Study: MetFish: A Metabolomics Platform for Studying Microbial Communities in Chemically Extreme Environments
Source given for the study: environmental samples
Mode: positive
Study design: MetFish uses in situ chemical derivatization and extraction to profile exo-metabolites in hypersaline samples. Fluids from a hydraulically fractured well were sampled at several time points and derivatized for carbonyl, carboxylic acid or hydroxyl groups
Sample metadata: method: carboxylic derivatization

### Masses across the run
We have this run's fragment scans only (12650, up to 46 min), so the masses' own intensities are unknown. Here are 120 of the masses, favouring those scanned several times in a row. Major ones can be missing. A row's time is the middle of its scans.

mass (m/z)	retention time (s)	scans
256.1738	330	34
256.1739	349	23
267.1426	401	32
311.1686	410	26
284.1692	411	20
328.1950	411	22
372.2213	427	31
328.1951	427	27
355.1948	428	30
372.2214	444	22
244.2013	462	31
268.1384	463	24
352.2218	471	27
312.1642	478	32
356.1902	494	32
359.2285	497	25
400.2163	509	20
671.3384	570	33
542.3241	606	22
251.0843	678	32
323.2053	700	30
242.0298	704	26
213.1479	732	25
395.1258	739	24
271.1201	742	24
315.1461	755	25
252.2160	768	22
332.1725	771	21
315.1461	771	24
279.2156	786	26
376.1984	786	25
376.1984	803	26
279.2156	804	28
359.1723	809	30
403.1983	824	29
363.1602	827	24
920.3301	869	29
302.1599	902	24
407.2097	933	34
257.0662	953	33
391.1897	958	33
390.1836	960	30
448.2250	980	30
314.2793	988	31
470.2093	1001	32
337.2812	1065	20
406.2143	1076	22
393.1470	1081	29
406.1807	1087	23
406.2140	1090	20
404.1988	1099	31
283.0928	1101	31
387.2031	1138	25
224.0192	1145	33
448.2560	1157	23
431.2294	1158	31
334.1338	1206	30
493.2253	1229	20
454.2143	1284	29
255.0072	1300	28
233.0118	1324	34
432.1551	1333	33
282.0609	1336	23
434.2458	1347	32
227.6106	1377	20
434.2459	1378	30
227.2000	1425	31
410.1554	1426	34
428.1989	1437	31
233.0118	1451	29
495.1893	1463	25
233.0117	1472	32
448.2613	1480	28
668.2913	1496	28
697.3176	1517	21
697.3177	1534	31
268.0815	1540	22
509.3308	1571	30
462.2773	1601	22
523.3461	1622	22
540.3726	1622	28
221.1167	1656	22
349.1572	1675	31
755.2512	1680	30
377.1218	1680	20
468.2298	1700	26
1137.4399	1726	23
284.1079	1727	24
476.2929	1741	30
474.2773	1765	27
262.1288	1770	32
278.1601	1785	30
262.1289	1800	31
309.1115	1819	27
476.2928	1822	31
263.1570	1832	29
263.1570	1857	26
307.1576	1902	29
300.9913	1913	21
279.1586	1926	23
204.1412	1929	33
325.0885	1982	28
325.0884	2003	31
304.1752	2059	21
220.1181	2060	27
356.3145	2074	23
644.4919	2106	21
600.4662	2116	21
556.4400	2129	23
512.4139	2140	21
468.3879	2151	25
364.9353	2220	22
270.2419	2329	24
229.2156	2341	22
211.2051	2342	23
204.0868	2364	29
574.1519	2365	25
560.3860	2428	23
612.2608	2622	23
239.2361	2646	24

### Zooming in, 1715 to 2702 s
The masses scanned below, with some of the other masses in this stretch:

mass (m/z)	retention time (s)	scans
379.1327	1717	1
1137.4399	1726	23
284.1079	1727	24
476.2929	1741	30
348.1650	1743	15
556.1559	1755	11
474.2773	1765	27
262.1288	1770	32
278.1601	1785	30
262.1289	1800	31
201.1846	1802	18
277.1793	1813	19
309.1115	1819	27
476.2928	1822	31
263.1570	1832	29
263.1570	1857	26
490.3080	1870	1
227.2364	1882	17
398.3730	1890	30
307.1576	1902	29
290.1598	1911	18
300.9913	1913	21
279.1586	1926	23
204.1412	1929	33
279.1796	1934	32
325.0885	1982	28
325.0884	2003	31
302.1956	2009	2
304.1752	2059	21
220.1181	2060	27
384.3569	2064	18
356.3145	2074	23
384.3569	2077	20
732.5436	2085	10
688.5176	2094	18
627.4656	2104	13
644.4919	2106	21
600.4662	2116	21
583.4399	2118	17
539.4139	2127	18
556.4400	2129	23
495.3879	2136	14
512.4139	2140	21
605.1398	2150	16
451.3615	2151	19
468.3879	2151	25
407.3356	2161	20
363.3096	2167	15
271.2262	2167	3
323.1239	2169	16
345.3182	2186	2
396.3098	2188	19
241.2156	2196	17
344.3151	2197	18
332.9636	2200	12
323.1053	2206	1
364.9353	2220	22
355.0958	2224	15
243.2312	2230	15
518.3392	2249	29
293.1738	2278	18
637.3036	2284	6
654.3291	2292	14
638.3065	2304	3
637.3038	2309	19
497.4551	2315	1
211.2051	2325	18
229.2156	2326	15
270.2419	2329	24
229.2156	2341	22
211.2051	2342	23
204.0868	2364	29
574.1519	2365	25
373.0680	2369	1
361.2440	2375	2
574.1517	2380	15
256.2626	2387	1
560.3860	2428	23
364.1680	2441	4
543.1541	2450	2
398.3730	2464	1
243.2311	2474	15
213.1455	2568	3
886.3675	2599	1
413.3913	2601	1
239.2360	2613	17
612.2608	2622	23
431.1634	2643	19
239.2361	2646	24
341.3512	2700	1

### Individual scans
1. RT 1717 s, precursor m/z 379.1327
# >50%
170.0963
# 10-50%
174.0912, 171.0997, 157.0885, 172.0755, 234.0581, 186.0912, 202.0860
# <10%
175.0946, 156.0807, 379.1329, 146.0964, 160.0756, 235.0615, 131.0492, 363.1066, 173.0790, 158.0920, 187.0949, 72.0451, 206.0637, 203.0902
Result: Low-mass fragments fit 170.0963 C12H12N+, 160.0756 C10H10NO+, 156.0807 C11H10N+, 146.0964 C10H12N+.

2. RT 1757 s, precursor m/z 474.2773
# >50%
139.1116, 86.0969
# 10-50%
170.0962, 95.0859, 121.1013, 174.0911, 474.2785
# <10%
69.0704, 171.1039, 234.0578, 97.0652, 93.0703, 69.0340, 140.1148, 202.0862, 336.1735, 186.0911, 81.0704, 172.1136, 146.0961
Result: Ion formula probably C26H40N3O3S+.
Ranked candidates for C26H39N3O3S [M+H]+:
- CN(C)c1cccc2c(S(=O)(=O)NCCCCCNC3C4CCCOC4C3(C)C)cccc12 (in silico), p=11%
- not listed, p=89%

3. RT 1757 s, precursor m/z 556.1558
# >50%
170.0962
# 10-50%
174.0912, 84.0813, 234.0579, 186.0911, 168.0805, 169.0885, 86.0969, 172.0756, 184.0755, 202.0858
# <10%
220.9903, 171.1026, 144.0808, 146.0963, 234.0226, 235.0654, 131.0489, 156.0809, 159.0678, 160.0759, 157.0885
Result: Ion formula probably C27H30N3O6S2+. Likely class: Naphthalenes.

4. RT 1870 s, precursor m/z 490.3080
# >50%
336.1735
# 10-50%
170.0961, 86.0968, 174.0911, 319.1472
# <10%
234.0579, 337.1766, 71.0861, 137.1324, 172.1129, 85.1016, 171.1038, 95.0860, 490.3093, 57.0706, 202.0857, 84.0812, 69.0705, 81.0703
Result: C27H44N3O3S+; most likely C27H43N3O3S as [M+H]+. No structure assigned.

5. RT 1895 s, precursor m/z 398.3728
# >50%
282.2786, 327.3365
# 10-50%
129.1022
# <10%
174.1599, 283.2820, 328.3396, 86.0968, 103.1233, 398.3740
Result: Ion formula probably C23H48N3O2+.

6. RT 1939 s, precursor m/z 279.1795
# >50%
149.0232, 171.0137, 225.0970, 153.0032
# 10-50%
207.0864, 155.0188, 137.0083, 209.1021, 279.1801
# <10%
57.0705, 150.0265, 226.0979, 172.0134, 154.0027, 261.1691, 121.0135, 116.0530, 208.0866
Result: Low-mass fragments fit 57.0705 C4H9+.

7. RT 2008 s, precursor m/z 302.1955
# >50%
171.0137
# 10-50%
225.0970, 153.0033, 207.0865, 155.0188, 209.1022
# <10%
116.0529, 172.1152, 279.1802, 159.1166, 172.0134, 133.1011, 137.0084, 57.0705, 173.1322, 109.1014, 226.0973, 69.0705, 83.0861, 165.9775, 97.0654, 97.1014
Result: Low-mass fragments fit 133.1011 C10H13+.

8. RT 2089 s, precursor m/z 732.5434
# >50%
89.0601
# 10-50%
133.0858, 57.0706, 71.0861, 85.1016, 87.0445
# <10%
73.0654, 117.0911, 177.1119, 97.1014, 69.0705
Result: C36H78NO13+; most likely C36H74O13 as [M+NH4]+. No structure assigned. Likely class: Organooxygen compounds.

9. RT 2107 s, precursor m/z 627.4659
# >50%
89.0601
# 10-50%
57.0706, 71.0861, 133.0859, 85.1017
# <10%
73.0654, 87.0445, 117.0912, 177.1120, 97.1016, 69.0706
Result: Tentatively CCCCCCCCCCCCOCCOCCOCCOCCOCCOCCOCCOCCOCCOCCO or a related isomer (C32H66O11, [M+H]+). Likely class: Organooxygen compounds.
Ranked candidates for C32H66O11 [M+H]+:
- CCCCCCCCCCCCOCCOCCOCCOCCOCCOCCOCCOCCOCCOCCO, p=32%
- CC(C)CC(C)CC(CC(C)C)OCCOCCOCCOCCOCCOCCOCCOCCOCCOCCO, p=5%
- not listed, p=63%

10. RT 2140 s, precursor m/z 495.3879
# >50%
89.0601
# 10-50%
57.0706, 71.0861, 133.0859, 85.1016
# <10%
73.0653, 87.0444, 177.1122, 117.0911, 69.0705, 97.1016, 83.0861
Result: Tentatively Dodecylheptaglycol, CCCCCCCCCCCCOCCOCCOCCOCCOCCOCCOCCO or a related isomer (C26H54O8, [M+H]+). Likely class: Organooxygen compounds.
Ranked candidates for C26H54O8 [M+H]+:
- Dodecylheptaglycol, CCCCCCCCCCCCOCCOCCOCCOCCOCCOCCOCCO, p=32%
- not listed, p=68%

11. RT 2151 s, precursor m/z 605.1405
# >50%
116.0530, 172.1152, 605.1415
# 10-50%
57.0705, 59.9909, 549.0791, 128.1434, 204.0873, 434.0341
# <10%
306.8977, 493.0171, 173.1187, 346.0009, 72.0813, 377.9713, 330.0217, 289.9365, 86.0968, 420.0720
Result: Low-mass fragments fit 128.1434 C8H18N+, 57.0705 C4H9+.

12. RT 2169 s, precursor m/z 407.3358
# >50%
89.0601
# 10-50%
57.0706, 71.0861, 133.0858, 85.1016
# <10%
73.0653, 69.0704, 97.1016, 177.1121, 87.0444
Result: C22H47O6+; most likely C22H46O6 as [M+H]+. No structure assigned.

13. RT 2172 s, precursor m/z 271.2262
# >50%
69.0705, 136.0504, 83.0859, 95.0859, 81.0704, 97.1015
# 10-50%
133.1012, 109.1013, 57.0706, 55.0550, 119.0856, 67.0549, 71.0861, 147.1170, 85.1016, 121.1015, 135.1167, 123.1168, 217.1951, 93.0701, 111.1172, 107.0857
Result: Precursor loses 3 H2O to 217.1951. C16H31O3+; most likely C16H30O3 as [M+H]+. No structure assigned.

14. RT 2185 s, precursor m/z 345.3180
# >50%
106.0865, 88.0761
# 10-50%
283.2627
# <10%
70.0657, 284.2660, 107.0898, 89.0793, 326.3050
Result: [M+H]+ of C20H41NO3; probably N,N-bis(2-hydroxyethyl)hexadecanamide, CCCCCCCCCCCCCCCC(=O)N(CCO)CCO or a near isomer. Likely class: Fatty Acyls. The selected precursor is its M+1 isotope peak.

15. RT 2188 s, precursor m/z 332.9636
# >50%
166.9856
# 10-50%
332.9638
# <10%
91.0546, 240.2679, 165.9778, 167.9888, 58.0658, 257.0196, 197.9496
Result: The ion at 166.9856 would be the monomer if this is a proton-bound dimer. Low-mass fragments fit 91.0546 C7H7+. Formula candidates: C7H8N2NaO8P2+ 0.13.

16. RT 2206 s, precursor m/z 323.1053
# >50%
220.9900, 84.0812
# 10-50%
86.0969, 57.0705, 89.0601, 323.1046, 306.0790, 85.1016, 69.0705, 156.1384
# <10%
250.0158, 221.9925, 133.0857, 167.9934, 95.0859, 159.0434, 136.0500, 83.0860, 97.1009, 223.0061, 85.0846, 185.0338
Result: Low-mass fragments fit 89.0601 C4H9O2+, 86.0969 C5H12N+, 85.1016 C6H13+, 84.0812 C5H10N+, 57.0705 C4H9+. Possible markers: 89.0601 (polyethylene glycol unit), 86.0969 (leucine or isoleucine immonium), 84.0812 (lysine or pipecolate immonium). Formula candidates: C18H16ClN4+ 0.09.

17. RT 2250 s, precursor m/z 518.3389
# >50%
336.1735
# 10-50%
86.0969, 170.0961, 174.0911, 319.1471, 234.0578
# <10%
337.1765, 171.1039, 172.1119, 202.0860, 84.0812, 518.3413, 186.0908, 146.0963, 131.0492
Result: C29H48N3O3S+; most likely C29H47N3O3S as [M+H]+. No structure assigned.

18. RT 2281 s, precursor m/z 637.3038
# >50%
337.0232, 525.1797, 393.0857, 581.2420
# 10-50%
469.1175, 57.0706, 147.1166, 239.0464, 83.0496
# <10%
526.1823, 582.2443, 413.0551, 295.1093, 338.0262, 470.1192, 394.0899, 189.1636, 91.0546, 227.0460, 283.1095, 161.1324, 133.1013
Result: Ion formula probably C33H51O8P2+.
Ranked candidates for C33H50O8P2 [M+H]+:
- CC(C)(C)c1ccc(OP2(=O)OCC3(CO2)COP(=O)(Oc2ccc(C(C)(C)C)cc2C(C)(C)C)OC3)c(C(C)(C)C)c1, p=28%
- not listed, p=72%

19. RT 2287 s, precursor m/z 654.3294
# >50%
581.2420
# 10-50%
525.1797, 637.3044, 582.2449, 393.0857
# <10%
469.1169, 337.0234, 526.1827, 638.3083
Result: [M+NH4]+ of C33H50O8P2; best candidate, uncertain: CC(C)(C)c1ccc(OP2(=O)OCC3(CO2)COP(=O)(Oc2ccc(C(C)(C)C)cc2C(C)(C)C)OC3)c(C(C)(C)C)c1. A better scan would help confirm this.
Ranked candidates for C33H50O8P2 [M+NH4]+:
- CC(C)(C)c1ccc(OP2(=O)OCC3(CO2)COP(=O)(Oc2ccc(C(C)(C)C)cc2C(C)(C)C)OC3)c(C(C)(C)C)c1, p=60%
- not listed, p=40%

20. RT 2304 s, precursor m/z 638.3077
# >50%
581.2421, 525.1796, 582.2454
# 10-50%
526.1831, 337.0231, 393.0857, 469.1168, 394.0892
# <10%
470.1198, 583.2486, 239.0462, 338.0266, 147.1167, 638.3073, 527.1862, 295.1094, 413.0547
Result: Ion formula probably C33H51O8P2+. The selected precursor is its M+1 isotope peak.

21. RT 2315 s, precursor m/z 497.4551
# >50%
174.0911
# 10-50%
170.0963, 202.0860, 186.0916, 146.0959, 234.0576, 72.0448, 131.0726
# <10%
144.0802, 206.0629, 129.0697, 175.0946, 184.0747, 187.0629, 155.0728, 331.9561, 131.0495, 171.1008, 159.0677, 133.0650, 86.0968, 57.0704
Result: Low-mass fragments fit 170.0963 C12H12N+, 72.0448 C3H6NO+.

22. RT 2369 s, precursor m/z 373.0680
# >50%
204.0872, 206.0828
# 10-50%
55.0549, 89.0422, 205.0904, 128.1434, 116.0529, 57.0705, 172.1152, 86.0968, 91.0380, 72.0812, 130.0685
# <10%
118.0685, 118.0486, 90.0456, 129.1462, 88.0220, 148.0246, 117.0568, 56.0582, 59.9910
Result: Low-mass fragments fit 128.1434 C8H18N+, 86.0968 C5H12N+, 72.0812 C4H10N+, 57.0705 C4H9+.

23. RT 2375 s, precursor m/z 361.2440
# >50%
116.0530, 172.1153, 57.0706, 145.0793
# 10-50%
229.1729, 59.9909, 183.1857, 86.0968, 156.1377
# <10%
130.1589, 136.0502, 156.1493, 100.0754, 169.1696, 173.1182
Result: Low-mass fragments fit 130.1589 C8H20N+, 86.0968 C5H12N+.

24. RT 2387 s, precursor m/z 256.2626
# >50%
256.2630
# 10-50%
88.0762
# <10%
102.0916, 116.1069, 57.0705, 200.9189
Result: Tentatively Palmitamide, CCCCCCCCCCCCCCCC(N)=O or a related isomer (C16H33NO, [M+H]+).
Ranked candidates for C16H33NO [M+H]+:
- Palmitamide, CCCCCCCCCCCCCCCC(N)=O, p=48%
- N-tetradecylacetamide, CCCCCCCCCCCCCCNC(C)=O, p=4%
- not listed, p=48%

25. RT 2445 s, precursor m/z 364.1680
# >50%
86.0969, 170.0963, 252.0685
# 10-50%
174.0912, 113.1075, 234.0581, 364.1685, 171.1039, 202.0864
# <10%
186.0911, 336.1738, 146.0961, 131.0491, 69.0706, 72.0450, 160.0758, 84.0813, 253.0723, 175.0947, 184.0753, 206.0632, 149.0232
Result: Tentatively CN(C)c1cccc2c(S(=O)(=O)NCCCCCC(N)=O)cccc12 or a related isomer (C18H25N3O3S, [M+H]+). Likely class: Naphthalenes.

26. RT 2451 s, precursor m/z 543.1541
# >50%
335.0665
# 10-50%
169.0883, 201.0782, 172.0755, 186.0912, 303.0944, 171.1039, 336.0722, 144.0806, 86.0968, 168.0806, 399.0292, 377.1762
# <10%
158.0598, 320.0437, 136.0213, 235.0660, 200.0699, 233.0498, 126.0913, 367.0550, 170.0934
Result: Low-mass fragments fit 144.0806 C10H10N+, 86.0968 C5H12N+.

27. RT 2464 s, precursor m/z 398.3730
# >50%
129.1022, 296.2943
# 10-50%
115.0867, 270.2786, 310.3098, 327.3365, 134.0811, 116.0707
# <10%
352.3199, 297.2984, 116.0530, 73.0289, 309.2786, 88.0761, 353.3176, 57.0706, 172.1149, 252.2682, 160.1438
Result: Low-mass fragments fit 134.0811 C5H12NO3+, 129.1022 C6H13N2O+, 116.0707 C5H10NO2+, 115.0867 C5H11N2O+, 73.0289 C3H5O2+.

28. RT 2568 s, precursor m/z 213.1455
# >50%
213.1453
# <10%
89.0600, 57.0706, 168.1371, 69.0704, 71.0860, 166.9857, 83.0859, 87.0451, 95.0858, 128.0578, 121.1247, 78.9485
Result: Low-mass fragments fit 89.0600 C4H9O2+, 71.0860 C5H11+. Possible markers: 89.0600 (polyethylene glycol unit).

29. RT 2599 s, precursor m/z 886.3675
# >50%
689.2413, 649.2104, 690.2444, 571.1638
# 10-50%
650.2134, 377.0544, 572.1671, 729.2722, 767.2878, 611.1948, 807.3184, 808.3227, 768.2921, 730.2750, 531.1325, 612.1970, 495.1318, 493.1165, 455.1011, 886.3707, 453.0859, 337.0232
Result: Ion formula probably C53H59O8P2+. The selected precursor is its M+1 isotope peak.

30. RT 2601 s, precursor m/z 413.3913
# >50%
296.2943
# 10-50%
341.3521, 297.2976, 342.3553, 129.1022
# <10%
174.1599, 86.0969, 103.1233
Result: Ion formula probably C24H50N3O2+. The selected precursor is its M+1 isotope peak.

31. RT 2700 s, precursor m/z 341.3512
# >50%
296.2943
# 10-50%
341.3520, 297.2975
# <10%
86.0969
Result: Precursor loses C2H7N to 296.2943. Composition C21H45N2O+; not identified further.

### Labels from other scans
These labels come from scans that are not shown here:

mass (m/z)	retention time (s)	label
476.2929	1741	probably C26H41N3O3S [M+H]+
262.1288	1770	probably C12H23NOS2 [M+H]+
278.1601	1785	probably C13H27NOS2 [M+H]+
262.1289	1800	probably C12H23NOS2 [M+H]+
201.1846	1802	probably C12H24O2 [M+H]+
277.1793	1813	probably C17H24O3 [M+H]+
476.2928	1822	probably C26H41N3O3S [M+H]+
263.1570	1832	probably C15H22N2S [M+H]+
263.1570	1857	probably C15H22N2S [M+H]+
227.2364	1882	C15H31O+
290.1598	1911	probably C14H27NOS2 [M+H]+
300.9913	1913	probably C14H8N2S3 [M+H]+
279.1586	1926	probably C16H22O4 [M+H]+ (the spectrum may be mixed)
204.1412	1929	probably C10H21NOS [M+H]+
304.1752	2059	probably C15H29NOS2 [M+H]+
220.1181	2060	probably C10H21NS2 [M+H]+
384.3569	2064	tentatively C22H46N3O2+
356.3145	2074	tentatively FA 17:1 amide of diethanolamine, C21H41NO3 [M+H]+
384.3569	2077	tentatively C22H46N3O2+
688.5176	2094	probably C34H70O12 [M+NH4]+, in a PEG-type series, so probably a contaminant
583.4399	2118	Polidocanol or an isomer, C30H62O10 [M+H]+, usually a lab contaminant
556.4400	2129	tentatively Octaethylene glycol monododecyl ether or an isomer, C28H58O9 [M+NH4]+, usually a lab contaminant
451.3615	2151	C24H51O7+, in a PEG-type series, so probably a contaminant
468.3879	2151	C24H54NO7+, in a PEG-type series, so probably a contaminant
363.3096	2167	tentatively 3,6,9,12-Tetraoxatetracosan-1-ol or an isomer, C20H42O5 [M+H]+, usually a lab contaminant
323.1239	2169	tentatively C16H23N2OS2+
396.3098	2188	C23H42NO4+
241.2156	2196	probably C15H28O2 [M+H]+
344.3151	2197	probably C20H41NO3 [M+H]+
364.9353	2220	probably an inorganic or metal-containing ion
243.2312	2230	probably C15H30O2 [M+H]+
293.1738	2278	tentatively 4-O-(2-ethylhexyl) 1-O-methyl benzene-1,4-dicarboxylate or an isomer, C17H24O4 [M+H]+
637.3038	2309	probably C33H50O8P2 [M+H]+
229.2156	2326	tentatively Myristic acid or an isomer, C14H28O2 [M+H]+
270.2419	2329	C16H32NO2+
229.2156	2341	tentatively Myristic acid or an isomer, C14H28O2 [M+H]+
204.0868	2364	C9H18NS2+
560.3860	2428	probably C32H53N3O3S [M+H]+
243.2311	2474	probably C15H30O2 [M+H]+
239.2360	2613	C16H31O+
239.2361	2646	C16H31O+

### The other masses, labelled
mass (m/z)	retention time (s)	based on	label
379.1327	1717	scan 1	unknown
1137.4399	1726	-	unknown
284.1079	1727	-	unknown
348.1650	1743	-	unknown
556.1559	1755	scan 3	tentatively C27H30N3O6S2+
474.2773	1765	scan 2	tentatively C26H40N3O3S+
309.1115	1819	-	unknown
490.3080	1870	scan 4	probably C27H43N3O3S [M+H]+
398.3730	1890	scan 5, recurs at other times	tentatively C23H48N3O2+ (perhaps background, or a peak's tail)
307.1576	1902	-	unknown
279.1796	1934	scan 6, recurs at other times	unknown (perhaps background, or a peak's tail)
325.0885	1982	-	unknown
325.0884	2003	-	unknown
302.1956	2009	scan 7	unknown
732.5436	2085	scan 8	probably C36H74O13 [M+NH4]+, in a PEG-type series, so probably a contaminant
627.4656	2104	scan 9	tentatively CCCCCCCCCCCCOCCOCCOCCOCCOCCOCCOCCOCCOCCOCCO or an isomer, C32H66O11 [M+H]+, usually a lab contaminant
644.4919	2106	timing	probably [M+NH4]+ of the molecule that gives 627.4656 (tentatively CCCCCCCCCCCCOCCOCCOCCOCCOCCOCCOCCOCCOCCOCCO or an isomer), usually a lab contaminant
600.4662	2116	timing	probably [M+NH4]+ of the molecule that gives 583.4399 (Polidocanol or an isomer), usually a lab contaminant
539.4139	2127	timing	probably [M+H]+ of the molecule that gives 556.4400 (tentatively Octaethylene glycol monododecyl ether or an isomer), usually a lab contaminant
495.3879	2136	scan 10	tentatively Dodecylheptaglycol or an isomer, C26H54O8 [M+H]+, usually a lab contaminant
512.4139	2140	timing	probably [M+NH4]+ of the molecule that gives 495.3879 (tentatively Dodecylheptaglycol or an isomer), usually a lab contaminant
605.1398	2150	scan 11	unknown
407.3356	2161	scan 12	probably C22H46O6 [M+H]+, in a PEG-type series, so probably a contaminant
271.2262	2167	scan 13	probably C16H30O3 [M+H]+
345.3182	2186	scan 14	perhaps an isotope peak of C20H42NO3+
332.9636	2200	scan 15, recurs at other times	unknown (perhaps background, or a peak's tail)
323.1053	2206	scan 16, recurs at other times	unknown (perhaps background, or a peak's tail)
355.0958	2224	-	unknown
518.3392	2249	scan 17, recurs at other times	probably C29H47N3O3S [M+H]+ (perhaps background, or a peak's tail)
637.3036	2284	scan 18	tentatively C33H51O8P2+
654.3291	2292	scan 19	tentatively CC(C)(C)c1ccc(OP2(=O)OCC3(CO2)COP(=O)(Oc2ccc(C(C)(C)C)cc2C(C)(C)C)OC3)c(C(C)(C)C)c1, C33H50O8P2 [M+NH4]+, usually a lab contaminant
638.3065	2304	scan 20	perhaps an isotope peak of C33H51O8P2+
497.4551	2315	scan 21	unknown
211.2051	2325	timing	probably [M+H-H2O]+ of the molecule that gives 229.2156 (tentatively Myristic acid or an isomer)
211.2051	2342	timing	probably [M+H-H2O]+ of the molecule that gives 229.2156 (tentatively Myristic acid or an isomer)
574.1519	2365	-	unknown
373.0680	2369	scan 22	unknown
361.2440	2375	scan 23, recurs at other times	unknown (perhaps background, or a peak's tail)
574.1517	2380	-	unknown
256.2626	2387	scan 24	tentatively Palmitamide or an isomer, C16H33NO [M+H]+, usually a lab contaminant
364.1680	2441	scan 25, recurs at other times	tentatively CN(C)c1cccc2c(S(=O)(=O)NCCCCCC(N)=O)cccc12 or an isomer, C18H25N3O3S [M+H]+ (perhaps background, or a peak's tail)
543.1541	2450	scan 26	unknown
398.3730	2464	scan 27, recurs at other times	unknown (perhaps background, or a peak's tail)
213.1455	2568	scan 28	unknown
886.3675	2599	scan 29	perhaps an isotope peak of C53H59O8P2+
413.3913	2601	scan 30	perhaps an isotope peak of C24H50N3O2+
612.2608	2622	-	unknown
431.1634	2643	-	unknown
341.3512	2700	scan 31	probably C21H45N2O+

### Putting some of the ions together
- At 2104 s, 2 masses probably come from one molecule, tentatively CCCCCCCCCCCCOCCOCCOCCOCCOCCOCCOCCOCCOCCOCCO or an isomer (C32H66O11), usually a lab contaminant: 627.4656 [M+H]+ and 644.4919 [M+NH4]+.
- At 2118 s, 2 masses probably come from one molecule, Polidocanol or an isomer (C30H62O10), usually a lab contaminant: 583.4399 [M+H]+ and 600.4662 [M+NH4]+.
- At 2129 s, 2 masses probably come from one molecule, tentatively Octaethylene glycol monododecyl ether or an isomer (C28H58O9), usually a lab contaminant: 556.4400 [M+NH4]+ and 539.4139 [M+H]+.
- At 2136 s, 2 masses probably come from one molecule, tentatively Dodecylheptaglycol or an isomer (C26H54O8), usually a lab contaminant: 495.3879 [M+H]+ and 512.4139 [M+NH4]+.
- At 2326 s, 2 masses probably come from one molecule, tentatively Myristic acid or an isomer (C14H28O2): 229.2156 [M+H]+ and 211.2051 [M+H-H2O]+.
- At 2341 s, 2 masses probably come from one molecule, tentatively Myristic acid or an isomer (C14H28O2): 229.2156 [M+H]+ and 211.2051 [M+H-H2O]+.